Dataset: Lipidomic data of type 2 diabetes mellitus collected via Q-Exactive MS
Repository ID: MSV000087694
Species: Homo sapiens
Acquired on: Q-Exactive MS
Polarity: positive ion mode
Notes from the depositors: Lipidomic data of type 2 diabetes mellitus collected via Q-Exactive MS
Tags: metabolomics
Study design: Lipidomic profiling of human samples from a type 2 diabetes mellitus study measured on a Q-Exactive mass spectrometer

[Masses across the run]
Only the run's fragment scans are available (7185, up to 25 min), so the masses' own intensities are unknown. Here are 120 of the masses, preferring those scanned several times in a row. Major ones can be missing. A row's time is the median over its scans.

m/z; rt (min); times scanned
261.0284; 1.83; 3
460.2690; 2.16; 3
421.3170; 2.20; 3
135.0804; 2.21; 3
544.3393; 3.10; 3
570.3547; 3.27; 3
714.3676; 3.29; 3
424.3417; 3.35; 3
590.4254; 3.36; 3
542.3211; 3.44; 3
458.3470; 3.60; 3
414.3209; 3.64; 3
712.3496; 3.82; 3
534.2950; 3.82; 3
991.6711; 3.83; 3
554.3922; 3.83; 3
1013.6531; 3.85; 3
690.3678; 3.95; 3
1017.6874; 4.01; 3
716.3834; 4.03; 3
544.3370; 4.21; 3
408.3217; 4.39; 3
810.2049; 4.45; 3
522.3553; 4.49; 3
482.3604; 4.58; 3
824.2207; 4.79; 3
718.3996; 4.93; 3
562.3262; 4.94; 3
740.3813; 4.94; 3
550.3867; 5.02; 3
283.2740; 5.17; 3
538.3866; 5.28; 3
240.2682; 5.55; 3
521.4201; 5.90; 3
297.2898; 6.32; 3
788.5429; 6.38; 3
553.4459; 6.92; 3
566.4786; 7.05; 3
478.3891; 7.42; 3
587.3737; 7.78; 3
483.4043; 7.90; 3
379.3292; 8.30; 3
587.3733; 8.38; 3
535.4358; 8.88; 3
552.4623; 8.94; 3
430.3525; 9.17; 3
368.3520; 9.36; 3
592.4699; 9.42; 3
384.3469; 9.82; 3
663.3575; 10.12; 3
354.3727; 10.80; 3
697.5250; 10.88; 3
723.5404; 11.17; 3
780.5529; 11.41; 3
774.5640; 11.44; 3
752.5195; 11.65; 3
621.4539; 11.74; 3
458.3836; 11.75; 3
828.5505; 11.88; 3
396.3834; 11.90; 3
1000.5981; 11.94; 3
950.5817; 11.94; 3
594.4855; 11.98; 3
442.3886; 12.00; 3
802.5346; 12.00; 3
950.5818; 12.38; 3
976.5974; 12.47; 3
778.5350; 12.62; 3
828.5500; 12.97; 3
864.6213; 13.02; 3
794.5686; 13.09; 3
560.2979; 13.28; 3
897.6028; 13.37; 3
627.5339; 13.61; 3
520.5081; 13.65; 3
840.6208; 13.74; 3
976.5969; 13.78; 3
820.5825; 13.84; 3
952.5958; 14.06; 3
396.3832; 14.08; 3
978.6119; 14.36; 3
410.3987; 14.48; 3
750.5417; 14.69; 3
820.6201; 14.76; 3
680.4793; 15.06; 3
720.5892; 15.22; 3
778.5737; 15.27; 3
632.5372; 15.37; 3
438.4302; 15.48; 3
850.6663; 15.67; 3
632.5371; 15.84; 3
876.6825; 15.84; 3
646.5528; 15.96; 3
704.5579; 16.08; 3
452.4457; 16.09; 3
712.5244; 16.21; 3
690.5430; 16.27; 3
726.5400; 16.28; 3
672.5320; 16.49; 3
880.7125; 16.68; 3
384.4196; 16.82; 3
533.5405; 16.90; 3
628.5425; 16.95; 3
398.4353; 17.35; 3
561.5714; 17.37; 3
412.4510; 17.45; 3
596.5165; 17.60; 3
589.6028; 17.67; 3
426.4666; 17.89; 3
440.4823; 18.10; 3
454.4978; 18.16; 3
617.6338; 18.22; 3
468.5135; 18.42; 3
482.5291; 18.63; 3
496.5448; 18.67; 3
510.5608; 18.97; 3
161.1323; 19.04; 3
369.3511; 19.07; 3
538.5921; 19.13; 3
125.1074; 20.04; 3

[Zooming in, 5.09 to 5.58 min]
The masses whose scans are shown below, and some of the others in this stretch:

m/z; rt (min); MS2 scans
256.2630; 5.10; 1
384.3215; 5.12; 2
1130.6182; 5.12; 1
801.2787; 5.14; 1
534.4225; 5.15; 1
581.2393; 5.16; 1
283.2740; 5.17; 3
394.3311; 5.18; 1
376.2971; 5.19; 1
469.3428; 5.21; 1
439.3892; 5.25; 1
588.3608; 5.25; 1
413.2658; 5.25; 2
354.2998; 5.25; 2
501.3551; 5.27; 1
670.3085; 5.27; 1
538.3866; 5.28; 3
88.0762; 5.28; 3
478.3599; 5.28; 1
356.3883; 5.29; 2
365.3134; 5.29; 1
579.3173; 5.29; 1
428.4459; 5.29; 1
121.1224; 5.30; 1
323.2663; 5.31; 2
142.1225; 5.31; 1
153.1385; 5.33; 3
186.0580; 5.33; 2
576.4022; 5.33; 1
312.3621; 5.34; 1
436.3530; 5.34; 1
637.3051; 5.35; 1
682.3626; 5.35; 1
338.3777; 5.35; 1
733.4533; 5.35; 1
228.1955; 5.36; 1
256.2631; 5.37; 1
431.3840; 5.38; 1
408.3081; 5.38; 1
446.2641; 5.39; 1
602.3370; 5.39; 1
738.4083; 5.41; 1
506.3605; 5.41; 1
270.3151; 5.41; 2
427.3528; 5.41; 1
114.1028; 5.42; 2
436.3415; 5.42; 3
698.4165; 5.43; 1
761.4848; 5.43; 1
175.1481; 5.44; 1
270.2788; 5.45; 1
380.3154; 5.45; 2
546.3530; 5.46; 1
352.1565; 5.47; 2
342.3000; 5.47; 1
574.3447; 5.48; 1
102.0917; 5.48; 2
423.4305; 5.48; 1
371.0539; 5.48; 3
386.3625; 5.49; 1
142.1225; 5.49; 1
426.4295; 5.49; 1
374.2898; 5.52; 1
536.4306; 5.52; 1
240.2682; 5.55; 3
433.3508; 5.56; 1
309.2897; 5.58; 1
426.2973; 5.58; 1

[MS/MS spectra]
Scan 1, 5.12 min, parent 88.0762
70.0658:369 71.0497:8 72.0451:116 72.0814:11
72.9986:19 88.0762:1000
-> C4H10NO+; most likely C4H9NO as [M+H]+. No structure assigned. Estimated probability 0.83.
Annotated peaks: 70.0658 C4H8N+ (H2O lost) | 72.0451 C3H6NO+ (CH4 lost) | 88.0762 C4H10NO+ (precursor)

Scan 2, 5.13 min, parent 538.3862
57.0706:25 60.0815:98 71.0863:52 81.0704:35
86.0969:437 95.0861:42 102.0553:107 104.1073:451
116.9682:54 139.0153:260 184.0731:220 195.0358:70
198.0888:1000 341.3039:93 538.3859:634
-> C27H57NO7P+; most likely C27H56NO7P as [M+H]+. No structure assigned. Estimated probability 0.86. Class: Glycerophospholipids.
Annotated peaks: 60.0815 C3H10N+ | 71.0863 C5H11+ | 86.0969 C5H12N+ | 95.0861 C7H11+ | 102.0553 C4H8NO2+ | 104.1073 C5H14NO+ | 139.0153 C3H8O4P+ | 184.0731 C5H15NO4P+ | 198.0888 C6H17NO4P+ | 538.3859 C27H57NO7P+ (precursor)
Structure candidates, most likely first: CCCCCCCCCCCCCCCCOCC(COP(=O)(OC)OCC[N+](C)(C)C)OC(C)=O as [M]+ 0.12 | CCCCCCCCCCCCCCCCCC(=O)OCC(O)COP(=O)([O-])OCCC[N+](C)(C)C as [M+H]+ 0.05 | CCCCCCCCCCCCCCCCCC(=O)OCC(COP(=O)(O)OCC[N+](C)(C)C)OC as [M+H]+ 0.03 | other 0.80

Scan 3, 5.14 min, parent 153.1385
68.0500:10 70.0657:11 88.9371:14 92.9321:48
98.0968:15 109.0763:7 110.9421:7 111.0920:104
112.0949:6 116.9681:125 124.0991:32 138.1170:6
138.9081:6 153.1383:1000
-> Composition C9H17N2+; not identified further.

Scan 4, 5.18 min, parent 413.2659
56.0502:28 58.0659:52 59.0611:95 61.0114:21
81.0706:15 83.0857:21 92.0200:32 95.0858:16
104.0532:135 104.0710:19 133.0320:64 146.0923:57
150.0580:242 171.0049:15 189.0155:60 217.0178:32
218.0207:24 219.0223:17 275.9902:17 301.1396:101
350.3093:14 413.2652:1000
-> Composition C24H38NaO4+; not identified further. This scan alone may not settle the call.

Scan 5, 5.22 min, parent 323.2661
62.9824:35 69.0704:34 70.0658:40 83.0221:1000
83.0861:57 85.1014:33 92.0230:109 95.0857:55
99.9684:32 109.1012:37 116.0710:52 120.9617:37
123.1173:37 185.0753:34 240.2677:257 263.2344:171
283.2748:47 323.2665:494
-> Fragments with one fitting formula: 116.0710 C5H10NO2+, 95.0857 C7H11+, 83.0861 C6H11+.

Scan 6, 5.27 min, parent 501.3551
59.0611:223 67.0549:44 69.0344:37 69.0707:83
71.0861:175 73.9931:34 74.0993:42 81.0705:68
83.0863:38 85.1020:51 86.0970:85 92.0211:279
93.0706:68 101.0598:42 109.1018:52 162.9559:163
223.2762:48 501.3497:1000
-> Fragments with one fitting formula: 109.1018 C8H13+, 101.0598 C5H9O2+, 93.0706 C7H9+, 86.0970 C5H12N+, 81.0705 C6H9+, 71.0861 C5H11+.

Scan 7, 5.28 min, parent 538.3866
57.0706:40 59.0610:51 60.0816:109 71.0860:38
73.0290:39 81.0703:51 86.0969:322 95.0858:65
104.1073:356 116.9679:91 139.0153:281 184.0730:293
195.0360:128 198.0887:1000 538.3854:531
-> C27H57NO7P+; most likely C27H56NO7P as [M+H]+. No structure assigned. Estimated probability 0.85. Class: Glycerophospholipids.
Annotated peaks: 57.0706 C4H9+ | 60.0816 C3H10N+ | 81.0703 C6H9+ | 86.0969 C5H12N+ | 95.0858 C7H11+ | 104.1073 C5H14NO+ | 139.0153 C3H8O4P+ | 184.0730 C5H15NO4P+ | 198.0887 C6H17NO4P+ | 538.3854 C27H57NO7P+ (precursor)
Structure candidates, most likely first: CCCCCCCCCCCCCCCCOCC(COP(=O)(OC)OCC[N+](C)(C)C)OC(C)=O as [M]+ 0.12 | CCCCCCCCCCCCCCCCCC(=O)OCC(O)COP(=O)([O-])OCCC[N+](C)(C)C as [M+H]+ 0.05 | CCCCCCCCCCCCCCCCCC(=O)OCC(COP(=O)(O)OCC[N+](C)(C)C)OC as [M+H]+ 0.03 | other 0.80

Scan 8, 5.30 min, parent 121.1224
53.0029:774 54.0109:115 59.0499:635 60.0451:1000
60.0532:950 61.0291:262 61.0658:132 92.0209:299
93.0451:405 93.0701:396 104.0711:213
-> No confident match or formula.

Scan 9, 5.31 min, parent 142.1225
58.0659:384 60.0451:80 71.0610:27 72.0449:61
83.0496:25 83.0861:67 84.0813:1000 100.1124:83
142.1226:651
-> C8H16NO+; most likely C8H15NO as [M+H]+. No structure assigned. Estimated probability 0.72.
Annotated peaks: 58.0659 C3H8N+ (C5H8O lost) | 60.0451 C2H6NO+ (C6H10 lost) | 72.0449 C3H6NO+ (C5H10 lost) | 83.0861 C6H11+ (C2H5NO lost) | 84.0813 C5H10N+ (C3H6O lost) | 100.1124 C6H14N+ (C2H2O lost) | 142.1226 C8H16NO+ (precursor)

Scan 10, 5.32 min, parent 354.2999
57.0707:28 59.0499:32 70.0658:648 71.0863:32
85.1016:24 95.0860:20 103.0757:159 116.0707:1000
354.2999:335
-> Likely N-Palmitoyl proline, CCCCCCCCCCCCCCCC(=O)N1CCCC1C(=O)O or a close isomer (C21H39NO3, [M+H]+). Estimated probability 0.80. Class: Carboxylic acids and derivatives.
Annotated peaks: 70.0658 C4H8N+ | 103.0757 C5H11O2+ | 116.0707 C5H10NO2+ | 354.2999 C21H40NO3+ (precursor)

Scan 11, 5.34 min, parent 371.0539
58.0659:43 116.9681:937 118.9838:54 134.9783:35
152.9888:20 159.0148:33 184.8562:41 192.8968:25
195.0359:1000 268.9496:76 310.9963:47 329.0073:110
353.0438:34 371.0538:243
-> Likely metal adduct ion. Estimated probability 0.78.

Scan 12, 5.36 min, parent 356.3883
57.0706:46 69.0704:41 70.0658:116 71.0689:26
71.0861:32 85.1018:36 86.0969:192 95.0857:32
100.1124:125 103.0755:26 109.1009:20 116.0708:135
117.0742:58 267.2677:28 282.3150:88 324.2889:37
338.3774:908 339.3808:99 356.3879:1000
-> C23H50NO+; most likely C23H49NO as [M+H]+. No structure assigned.

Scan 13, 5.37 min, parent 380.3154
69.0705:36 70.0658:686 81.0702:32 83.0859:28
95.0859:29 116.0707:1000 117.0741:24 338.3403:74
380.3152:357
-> Tentatively the lipid FA 18:2 amide of valine (C23H41NO3, [M+H]+). Estimated probability 0.59.
Annotated peaks: 70.0658 C4H8N+ | 116.0707 C5H10NO2+ | 380.3152 C23H42NO3+ (precursor)

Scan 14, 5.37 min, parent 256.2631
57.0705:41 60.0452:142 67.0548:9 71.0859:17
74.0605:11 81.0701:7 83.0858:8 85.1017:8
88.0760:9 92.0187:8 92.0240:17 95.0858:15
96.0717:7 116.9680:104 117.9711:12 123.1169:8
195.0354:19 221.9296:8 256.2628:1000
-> Tentative composition C16H34NO+. Estimated probability 0.50.
Annotated peaks: 57.0705 C4H9+ (C12H25NO lost) | 60.0452 C2H6NO+ (C14H28 lost) | 67.0548 C5H7+ | 71.0859 C5H11+ (C11H23NO lost) | 74.0605 C3H8NO+ (C13H26 lost) | 81.0701 C6H9+ | 83.0858 C6H11+ (C10H23NO lost) | 85.1017 C6H13+ (C10H21NO lost) | 88.0760 C4H10NO+ (C12H24 lost) | 95.0858 C7H11+ | 123.1169 C9H15+ | 256.2628 C16H34NO+ (precursor)
Structure candidates for C16H33NO [M+H]+, most likely first: N-tetradecylacetamide, CCCCCCCCCCCCCCNC(C)=O 0.33 | other 0.67

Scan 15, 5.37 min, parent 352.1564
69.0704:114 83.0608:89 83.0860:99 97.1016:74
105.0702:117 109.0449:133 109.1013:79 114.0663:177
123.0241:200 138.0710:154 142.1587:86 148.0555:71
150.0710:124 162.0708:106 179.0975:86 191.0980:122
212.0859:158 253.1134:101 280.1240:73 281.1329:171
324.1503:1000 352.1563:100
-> Fragments with one fitting formula: 114.0663 C4H8N3O+, 109.1013 C8H13+, 105.0702 C8H9+, 97.1016 C7H13+, 83.0860 C6H11+, 83.0608 C4H7N2+, 69.0704 C5H9+.

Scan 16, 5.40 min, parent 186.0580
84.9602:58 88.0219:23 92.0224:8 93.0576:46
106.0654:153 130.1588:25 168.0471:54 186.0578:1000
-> Tentative composition C8H12NO2S+. Estimated probability 0.62.
Annotated peaks: 88.0219 C3H6NS+ (C5H6O2 lost) | 93.0576 C6H7N+• | 106.0654 C7H8N+ (CH4O2S lost) | 186.0578 C8H12NO2S+ (precursor)

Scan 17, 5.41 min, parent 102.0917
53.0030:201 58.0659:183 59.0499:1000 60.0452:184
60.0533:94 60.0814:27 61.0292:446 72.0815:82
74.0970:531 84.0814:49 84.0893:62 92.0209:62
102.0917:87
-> Tentative composition C5H12NO+. Estimated probability 0.90.
Annotated peaks: 58.0659 C3H8N+ (C2H4O lost) | 59.0499 C3H7O+ (C2H5N lost) | 60.0452 C2H6NO+ (C3H6 lost) | 72.0815 C4H10N+ (CH2O lost) | 74.0970 C4H12N+ (CO lost) | 84.0814 C5H10N+ (H2O lost) | 102.0917 C5H12NO+ (precursor)

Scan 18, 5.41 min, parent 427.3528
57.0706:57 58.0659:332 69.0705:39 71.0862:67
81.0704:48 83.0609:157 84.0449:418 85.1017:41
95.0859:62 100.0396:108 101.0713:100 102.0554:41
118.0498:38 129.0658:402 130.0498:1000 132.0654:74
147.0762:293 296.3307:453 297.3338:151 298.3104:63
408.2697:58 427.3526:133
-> C24H47N2O4+; most likely C24H46N2O4 as [M+H]+. No structure assigned. Estimated probability 0.97. Class: Carboxylic acids and derivatives.
Annotated peaks: 57.0706 C4H9+ | 58.0659 C3H8N+ | 71.0862 C5H11+ | 81.0704 C6H9+ | 83.0609 C4H7N2+ | 84.0449 C4H6NO+ | 85.1017 C6H13+ | 95.0859 C7H11+ | 100.0396 C4H6NO2+ | 101.0713 C4H9N2O+ | 102.0554 C4H8NO2+ | 129.0658 C5H9N2O2+ | 130.0498 C5H8NO3+ | 132.0654 C5H10NO3+ | 147.0762 C5H11N2O3+ | 298.3104 C19H40NO+ (C5H7NO3 lost) | 427.3526 C24H47N2O4+ (precursor)

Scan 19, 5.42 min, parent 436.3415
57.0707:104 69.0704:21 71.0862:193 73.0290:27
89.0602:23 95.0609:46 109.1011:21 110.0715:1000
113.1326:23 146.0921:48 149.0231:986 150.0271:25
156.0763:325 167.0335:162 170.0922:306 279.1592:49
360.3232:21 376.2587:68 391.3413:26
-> Composition C26H46NO4+; not identified further. This scan alone may not settle the call.

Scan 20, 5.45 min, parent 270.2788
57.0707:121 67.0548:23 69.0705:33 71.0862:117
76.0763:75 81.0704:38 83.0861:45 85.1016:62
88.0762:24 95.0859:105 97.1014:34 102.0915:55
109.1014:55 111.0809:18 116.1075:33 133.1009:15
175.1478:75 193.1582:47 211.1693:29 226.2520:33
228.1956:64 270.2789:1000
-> C17H36NO+; most likely C17H35NO as [M+H]+. No structure assigned. Estimated probability 0.71.
Annotated peaks: 57.0707 C4H9+ | 67.0548 C5H7+ | 69.0705 C5H9+ | 71.0862 C5H11+ (C12H25NO lost) | 76.0763 C3H10NO+ (C14H26 lost) | 81.0704 C6H9+ | 83.0861 C6H11+ (C11H25NO lost) | 85.1016 C6H13+ (C11H23NO lost) | 88.0762 C4H10NO+ (C13H26 lost) | 95.0859 C7H11+ | 97.1014 C7H13+ (C10H23NO lost) | 102.0915 C5H12NO+ (C12H24 lost) | 109.1014 C8H13+ | 111.0809 C7H11O+ | 116.1075 C6H14NO+ (C11H22 lost) | 270.2789 C17H36NO+ (precursor)

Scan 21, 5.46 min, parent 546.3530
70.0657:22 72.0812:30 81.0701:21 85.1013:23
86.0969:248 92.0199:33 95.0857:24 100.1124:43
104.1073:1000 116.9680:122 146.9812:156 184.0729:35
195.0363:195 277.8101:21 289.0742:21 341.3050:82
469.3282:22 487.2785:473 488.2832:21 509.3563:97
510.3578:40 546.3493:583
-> Fragments with one fitting formula: 104.1073 C5H14NO+, 86.0969 C5H12N+.

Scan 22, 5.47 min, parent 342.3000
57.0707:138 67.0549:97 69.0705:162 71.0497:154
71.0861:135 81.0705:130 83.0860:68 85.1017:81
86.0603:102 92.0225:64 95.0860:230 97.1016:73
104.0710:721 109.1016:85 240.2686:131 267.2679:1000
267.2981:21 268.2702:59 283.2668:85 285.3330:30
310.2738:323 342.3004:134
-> Composition C20H40NO3+; not identified further. Estimated probability 1.00.
Annotated peaks: 57.0707 C4H9+ | 67.0549 C5H7+ | 69.0705 C5H9+ | 71.0497 C4H7O+ | 71.0861 C5H11+ | 81.0705 C6H9+ | 83.0860 C6H11+ | 85.1017 C6H13+ | 86.0603 C4H8NO+ | 95.0860 C7H11+ | 97.1016 C7H13+ | 104.0710 C4H10NO2+ | 109.1016 C8H13+ | 240.2686 C16H34N+ (C4H6O3 lost) | 267.2679 C18H35O+ (C2H5NO2 lost) | 310.2738 C19H36NO2+ (CH4O lost) | 342.3004 C20H40NO3+ (precursor)

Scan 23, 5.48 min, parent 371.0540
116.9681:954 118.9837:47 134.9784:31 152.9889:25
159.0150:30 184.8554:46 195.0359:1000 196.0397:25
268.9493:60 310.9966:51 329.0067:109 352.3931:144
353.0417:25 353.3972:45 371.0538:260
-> Likely metal adduct ion. Estimated probability 0.78.

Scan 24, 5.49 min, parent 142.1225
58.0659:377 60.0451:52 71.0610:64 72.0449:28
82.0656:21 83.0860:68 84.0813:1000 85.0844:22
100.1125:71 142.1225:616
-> C8H16NO+; most likely C8H15NO as [M+H]+. No structure assigned. Estimated probability 0.72.
Annotated peaks: 58.0659 C3H8N+ (C5H8O lost) | 60.0451 C2H6NO+ (C6H10 lost) | 83.0860 C6H11+ (C2H5NO lost) | 84.0813 C5H10N+ (C3H6O lost) | 100.1125 C6H14N+ (C2H2O lost) | 142.1225 C8H16NO+ (precursor)

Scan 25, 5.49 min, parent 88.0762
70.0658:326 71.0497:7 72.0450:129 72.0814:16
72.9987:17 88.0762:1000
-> C4H10NO+; most likely C4H9NO as [M+H]+. No structure assigned. Estimated probability 0.83.
Annotated peaks: 70.0658 C4H8N+ (H2O lost) | 72.0450 C3H6NO+ (CH4 lost) | 88.0762 C4H10NO+ (precursor)

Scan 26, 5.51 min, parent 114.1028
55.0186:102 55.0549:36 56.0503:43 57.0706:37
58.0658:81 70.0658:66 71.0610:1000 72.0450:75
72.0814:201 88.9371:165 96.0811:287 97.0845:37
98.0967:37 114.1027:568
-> C5H12N3+; most likely C5H11N3 as [M+H]+. No structure assigned. Estimated probability 0.73.
Annotated peaks: 56.0503 C3H6N+ (C2H6N2 lost) | 58.0658 C3H8N+ (C2H4N2 lost) | 70.0658 C4H8N+ (CH4N2 lost) | 71.0610 C3H7N2+ (C2H5N lost) | 72.0814 C4H10N+ (CH2N2 lost) | 114.1027 C5H12N3+ (precursor)

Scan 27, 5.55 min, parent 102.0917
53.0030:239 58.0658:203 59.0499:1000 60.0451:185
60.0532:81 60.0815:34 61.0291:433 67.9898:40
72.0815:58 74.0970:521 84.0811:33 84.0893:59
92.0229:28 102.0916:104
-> Tentative composition C5H12NO+. Estimated probability 0.90.
Annotated peaks: 58.0658 C3H8N+ (C2H4O lost) | 59.0499 C3H7O+ (C2H5N lost) | 60.0451 C2H6NO+ (C3H6 lost) | 72.0815 C4H10N+ (CH2O lost) | 74.0970 C4H12N+ (CO lost) | 102.0916 C5H12NO+ (precursor)

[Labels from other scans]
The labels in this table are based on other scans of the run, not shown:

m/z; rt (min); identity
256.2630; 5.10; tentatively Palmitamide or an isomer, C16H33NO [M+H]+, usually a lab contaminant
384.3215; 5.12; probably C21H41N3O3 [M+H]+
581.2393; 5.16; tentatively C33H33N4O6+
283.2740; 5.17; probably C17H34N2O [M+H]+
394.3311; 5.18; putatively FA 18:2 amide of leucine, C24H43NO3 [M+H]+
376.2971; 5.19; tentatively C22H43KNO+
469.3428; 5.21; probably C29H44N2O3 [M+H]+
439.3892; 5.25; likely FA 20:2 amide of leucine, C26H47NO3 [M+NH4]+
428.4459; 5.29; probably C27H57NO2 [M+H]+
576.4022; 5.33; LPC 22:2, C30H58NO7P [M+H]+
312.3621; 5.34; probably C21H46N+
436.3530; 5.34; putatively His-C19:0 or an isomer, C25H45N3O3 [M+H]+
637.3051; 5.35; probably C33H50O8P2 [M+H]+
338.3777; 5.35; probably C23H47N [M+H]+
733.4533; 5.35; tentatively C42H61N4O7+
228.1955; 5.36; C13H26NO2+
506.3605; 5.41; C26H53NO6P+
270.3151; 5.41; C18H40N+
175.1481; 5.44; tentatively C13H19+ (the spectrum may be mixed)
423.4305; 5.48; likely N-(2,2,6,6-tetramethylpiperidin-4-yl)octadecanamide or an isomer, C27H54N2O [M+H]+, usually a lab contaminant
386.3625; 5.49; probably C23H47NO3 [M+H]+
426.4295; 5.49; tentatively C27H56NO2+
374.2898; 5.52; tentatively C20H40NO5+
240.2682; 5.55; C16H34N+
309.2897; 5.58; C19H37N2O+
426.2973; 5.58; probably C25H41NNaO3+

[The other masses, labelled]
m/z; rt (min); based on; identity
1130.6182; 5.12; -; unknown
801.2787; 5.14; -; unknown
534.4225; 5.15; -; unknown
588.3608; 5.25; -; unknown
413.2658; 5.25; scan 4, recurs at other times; probably C24H38NaO4+ (perhaps background, or a peak's tail)
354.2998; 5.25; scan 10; likely N-Palmitoyl proline or an isomer, C21H39NO3 [M+H]+
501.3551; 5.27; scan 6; unknown
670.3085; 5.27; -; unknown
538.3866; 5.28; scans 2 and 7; probably C27H56NO7P [M+H]+
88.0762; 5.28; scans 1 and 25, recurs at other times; probably C4H9NO [M+H]+ (perhaps background, or a peak's tail)
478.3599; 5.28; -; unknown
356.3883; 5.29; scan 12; probably C23H49NO [M+H]+
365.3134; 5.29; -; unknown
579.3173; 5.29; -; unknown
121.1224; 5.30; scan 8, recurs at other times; unknown (perhaps background, or a peak's tail)
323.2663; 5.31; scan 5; unknown
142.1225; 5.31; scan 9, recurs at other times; probably C8H15NO [M+H]+ (perhaps background, or a peak's tail)
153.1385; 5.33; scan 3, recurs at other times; probably C9H17N2+ (perhaps background, or a peak's tail)
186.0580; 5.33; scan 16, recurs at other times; tentatively C8H12NO2S+ (perhaps background, or a peak's tail)
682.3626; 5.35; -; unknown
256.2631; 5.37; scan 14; tentatively C16H34NO+
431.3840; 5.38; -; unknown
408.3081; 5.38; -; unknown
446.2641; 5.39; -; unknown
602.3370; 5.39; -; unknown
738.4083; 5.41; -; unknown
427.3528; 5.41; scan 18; probably C24H46N2O4 [M+H]+
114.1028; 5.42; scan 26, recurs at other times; probably C5H11N3 [M+H]+ (perhaps background, or a peak's tail)
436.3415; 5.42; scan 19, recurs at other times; probably C26H46NO4+ (perhaps background, or a peak's tail)
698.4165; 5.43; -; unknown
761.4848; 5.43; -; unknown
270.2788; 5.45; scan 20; probably C17H35NO [M+H]+
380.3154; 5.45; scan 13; tentatively FA 18:2 amide of valine, C23H41NO3 [M+H]+
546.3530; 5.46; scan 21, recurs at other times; unknown (perhaps background, or a peak's tail)
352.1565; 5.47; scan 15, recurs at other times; unknown (perhaps background, or a peak's tail)
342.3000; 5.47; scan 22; C20H40NO3+
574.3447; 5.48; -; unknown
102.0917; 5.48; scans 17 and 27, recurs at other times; tentatively C5H12NO+ (perhaps background, or a peak's tail)
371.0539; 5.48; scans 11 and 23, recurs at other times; probably a metal adduct ion (perhaps background, or a peak's tail)
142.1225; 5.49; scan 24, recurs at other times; probably C8H15NO [M+H]+ (perhaps background, or a peak's tail)
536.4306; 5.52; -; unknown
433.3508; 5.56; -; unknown